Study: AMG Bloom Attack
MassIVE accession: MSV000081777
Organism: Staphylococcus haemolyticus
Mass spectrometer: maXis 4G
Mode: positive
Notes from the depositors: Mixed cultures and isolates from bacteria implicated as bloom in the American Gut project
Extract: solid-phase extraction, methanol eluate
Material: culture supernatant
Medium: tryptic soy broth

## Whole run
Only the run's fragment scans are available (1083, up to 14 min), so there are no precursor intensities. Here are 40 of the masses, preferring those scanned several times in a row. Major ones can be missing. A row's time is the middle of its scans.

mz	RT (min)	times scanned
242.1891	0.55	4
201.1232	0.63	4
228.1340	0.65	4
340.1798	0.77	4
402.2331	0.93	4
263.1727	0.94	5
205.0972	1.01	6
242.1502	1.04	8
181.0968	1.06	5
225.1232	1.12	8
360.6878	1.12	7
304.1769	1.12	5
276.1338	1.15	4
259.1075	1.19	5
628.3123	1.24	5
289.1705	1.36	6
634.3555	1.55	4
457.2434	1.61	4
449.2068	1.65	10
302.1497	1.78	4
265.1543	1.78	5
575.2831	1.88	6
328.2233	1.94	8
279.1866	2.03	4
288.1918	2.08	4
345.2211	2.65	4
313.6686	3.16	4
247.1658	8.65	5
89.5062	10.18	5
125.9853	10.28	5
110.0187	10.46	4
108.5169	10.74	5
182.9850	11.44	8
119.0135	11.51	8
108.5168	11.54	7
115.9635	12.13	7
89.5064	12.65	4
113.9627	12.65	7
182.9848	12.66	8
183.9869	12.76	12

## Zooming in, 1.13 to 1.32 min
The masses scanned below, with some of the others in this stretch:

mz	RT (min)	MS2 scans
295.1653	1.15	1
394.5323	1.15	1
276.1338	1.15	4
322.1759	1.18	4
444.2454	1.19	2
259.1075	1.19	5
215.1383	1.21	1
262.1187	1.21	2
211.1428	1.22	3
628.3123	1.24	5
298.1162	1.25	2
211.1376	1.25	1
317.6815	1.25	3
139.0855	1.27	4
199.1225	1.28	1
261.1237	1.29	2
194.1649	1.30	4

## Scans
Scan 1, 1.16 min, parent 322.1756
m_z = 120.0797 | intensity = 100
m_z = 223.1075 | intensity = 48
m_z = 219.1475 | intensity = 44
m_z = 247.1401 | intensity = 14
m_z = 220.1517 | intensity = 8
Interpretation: Likely Val-Phe-Gly, CC(C)C(N)C(=O)NC(Cc1ccccc1)C(=O)NCC(=O)O or a close isomer (C16H23N3O4, [M+H]+). Likely class: Polypeptides.
Peak formulas, by exact mass: 223.1075 C11H15N2O3+ (loss of C5H9NO); 219.1475 C13H19N2O+ (loss of C3H5NO3); 120.0797 C8H10N+

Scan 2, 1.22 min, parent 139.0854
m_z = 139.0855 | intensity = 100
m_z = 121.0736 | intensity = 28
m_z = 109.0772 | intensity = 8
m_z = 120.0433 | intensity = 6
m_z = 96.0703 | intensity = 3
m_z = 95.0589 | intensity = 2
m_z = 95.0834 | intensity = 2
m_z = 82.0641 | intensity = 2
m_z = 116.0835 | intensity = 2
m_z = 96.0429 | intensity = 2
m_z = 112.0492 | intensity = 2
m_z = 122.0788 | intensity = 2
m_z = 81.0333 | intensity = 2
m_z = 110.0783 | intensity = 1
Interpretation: Ion formula C7H11N2O+; adduct and structure open. This scan alone may not settle the call.

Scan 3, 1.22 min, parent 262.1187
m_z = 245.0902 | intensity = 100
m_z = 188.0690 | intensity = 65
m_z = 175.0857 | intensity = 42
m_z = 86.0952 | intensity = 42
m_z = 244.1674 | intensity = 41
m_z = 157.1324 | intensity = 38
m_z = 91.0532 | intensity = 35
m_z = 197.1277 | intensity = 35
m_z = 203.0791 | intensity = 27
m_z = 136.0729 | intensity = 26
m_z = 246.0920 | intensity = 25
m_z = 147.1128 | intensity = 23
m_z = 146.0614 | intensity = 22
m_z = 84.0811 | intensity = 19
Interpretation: Tentatively Glycyl-tryptophan, NCC(=O)NC(Cc1c[nH]c2ccccc12)C(=O)O or a related isomer (C13H15N3O3, [M+H]+).
Peak formulas, by exact mass: 245.0902 C13H13N2O3+ (loss of NH3); 203.0791 C11H11N2O2+ (loss of C2H5NO); 188.0690 C11H10NO2+ (loss of C2H6N2O); 175.0857 C10H11N2O+ (loss of C3H5NO2); 146.0614 C9H8NO+ (loss of C4H8N2O2); 136.0729 C3H10N3O3+ (loss of C10H6); 91.0532 C7H7+ (loss of C6H9N3O3); 86.0952 C5H12N+ (loss of C8H4N2O3); 84.0811 C5H10N+ (loss of C8H6N2O3)
Ranked candidates for C13H15N3O3 [M+H]+: Glycyl-tryptophan, NCC(=O)NC(Cc1c[nH]c2ccccc12)C(=O)O (0.25); Trp-gly, NC(Cc1c[nH]c2ccccc12)C(=O)NCC(=O)O (0.06); something else (0.69)

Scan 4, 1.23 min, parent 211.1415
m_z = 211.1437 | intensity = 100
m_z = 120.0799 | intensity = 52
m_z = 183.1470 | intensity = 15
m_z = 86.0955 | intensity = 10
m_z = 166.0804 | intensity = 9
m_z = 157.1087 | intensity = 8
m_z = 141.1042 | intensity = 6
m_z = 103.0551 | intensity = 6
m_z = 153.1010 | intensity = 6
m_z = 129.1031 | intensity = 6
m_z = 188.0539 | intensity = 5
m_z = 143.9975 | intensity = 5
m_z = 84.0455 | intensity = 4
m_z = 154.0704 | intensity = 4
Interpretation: Mass differences fit CO to 183.1470, 3 H2O to 157.1087. Small ions: 129.1031 C6H13N2O+, 86.0955 C5H12N+.

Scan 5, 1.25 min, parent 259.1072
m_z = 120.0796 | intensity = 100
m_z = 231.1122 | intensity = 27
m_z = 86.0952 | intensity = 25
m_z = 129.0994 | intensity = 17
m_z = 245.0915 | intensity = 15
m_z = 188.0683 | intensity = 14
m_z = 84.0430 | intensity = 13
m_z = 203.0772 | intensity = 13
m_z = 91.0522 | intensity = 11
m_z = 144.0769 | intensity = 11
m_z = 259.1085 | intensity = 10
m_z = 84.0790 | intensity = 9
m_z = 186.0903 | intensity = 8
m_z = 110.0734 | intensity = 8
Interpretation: Tentative composition C14H15N2O3+.
Peak formulas, by exact mass: 259.1085 C14H15N2O3+ (precursor); 245.0915 C13H13N2O3+ (loss of CH2); 231.1122 C13H15N2O2+ (loss of CO); 188.0683 C11H10NO2+ (loss of C3H5NO); 186.0903 C12H12NO+ (loss of C2H3NO2); 120.0796 C8H10N+ (loss of C6H5NO3); 84.0790 C5H10N+ (loss of C9H5NO3); 84.0430 C4H6NO+ (loss of C10H9NO2)

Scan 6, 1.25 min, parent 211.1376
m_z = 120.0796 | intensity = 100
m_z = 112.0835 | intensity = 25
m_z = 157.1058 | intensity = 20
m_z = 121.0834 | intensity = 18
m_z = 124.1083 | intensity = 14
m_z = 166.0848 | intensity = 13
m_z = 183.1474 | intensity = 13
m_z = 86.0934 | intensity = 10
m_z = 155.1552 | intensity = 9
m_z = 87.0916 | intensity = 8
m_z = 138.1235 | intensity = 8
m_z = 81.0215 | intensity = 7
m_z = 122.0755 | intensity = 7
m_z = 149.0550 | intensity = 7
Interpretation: Mass differences fit 3 H2O to 157.1058.

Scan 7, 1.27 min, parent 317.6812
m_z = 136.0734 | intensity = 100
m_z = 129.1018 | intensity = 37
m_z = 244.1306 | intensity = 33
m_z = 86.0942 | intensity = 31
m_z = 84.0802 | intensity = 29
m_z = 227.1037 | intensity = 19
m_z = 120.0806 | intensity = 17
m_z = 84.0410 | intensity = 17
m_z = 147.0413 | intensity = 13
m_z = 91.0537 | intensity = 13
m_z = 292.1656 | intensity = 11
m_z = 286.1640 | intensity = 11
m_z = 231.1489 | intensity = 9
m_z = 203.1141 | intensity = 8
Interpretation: Small ions: 84.0802 C5H10N+.

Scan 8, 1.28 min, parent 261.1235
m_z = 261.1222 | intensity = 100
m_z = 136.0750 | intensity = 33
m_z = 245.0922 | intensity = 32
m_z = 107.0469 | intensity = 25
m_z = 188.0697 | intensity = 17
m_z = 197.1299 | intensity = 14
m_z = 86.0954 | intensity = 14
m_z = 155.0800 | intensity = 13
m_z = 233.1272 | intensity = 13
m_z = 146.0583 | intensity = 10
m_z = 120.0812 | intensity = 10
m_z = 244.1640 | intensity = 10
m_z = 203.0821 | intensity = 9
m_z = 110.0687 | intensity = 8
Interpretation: Likely cyclo(tyrosyl-prolyl), O=C1NC(Cc2ccc(O)cc2)C(=O)N2CCCC12 or a close isomer (C14H16N2O3, [M+H]+). Likely class: Carboxylic acids and derivatives.
Peak formulas, by exact mass: 261.1222 C14H17N2O3+ (precursor); 245.0922 C13H13N2O3+ (loss of CH4); 233.1272 C13H17N2O2+ (loss of CO); 203.0821 C11H11N2O2+ (loss of C3H6O); 188.0697 C11H10NO2+ (loss of C3H7NO); 155.0800 C7H11N2O2+ (loss of C7H6O); 146.0583 C9H8NO+ (loss of C5H9NO2); 136.0750 C8H10NO+ (loss of C6H7NO2); 120.0812 C8H10N+ (loss of C6H7NO3); 86.0954 C5H12N+ (loss of C9H5NO3)

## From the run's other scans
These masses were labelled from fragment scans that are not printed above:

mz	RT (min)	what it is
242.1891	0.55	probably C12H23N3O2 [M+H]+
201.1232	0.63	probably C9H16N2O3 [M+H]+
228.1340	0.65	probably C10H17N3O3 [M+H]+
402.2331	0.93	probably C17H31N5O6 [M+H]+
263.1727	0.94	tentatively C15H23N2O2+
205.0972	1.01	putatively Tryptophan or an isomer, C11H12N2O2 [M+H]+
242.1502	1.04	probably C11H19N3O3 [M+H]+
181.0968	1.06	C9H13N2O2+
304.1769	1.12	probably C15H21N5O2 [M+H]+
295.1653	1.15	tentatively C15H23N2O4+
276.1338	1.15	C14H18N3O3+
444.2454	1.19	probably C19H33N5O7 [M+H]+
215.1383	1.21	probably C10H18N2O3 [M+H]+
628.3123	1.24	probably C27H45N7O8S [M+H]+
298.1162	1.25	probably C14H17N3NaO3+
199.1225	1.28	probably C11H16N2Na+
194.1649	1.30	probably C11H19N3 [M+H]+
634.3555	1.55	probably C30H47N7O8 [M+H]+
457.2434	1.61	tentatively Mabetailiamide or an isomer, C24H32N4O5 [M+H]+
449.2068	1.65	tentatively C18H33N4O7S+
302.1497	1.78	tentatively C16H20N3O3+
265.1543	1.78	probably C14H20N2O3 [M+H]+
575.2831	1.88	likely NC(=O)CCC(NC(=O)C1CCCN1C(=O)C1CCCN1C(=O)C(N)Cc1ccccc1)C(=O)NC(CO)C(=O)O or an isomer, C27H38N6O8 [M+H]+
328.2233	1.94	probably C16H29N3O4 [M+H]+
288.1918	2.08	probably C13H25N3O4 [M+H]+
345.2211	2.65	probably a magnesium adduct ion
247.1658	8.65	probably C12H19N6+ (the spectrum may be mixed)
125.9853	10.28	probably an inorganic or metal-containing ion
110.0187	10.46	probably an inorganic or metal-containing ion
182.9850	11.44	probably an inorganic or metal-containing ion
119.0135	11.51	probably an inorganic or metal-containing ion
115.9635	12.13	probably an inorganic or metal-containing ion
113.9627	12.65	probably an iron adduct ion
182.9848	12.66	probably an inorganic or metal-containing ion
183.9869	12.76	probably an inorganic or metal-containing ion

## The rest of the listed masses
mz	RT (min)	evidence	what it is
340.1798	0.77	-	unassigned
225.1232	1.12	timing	probably [M+H-NH3]+ of the molecule that gives 242.1502 (C11H19N3O3)
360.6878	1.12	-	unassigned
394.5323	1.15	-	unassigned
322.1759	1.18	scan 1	likely Val-Phe-Gly or an isomer, C16H23N3O4 [M+H]+
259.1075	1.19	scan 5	tentatively C14H15N2O3+
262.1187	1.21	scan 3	tentatively Glycyl-tryptophan or an isomer, C13H15N3O3 [M+H]+
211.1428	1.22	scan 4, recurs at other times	unassigned (perhaps background, or a peak's tail)
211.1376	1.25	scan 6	unassigned
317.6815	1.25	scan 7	unassigned
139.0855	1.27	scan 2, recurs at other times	probably C7H11N2O+ (perhaps background, or a peak's tail)
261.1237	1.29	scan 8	likely cyclo(tyrosyl-prolyl) or an isomer, C14H16N2O3 [M+H]+
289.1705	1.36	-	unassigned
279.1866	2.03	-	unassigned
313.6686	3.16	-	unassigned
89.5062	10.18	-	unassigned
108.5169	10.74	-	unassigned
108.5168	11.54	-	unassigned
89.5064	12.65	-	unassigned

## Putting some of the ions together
- At 1.04 min, 2 masses probably come from one molecule, C11H19N3O3: 242.1502 [M+H]+ and 225.1232 [M+H-NH3]+.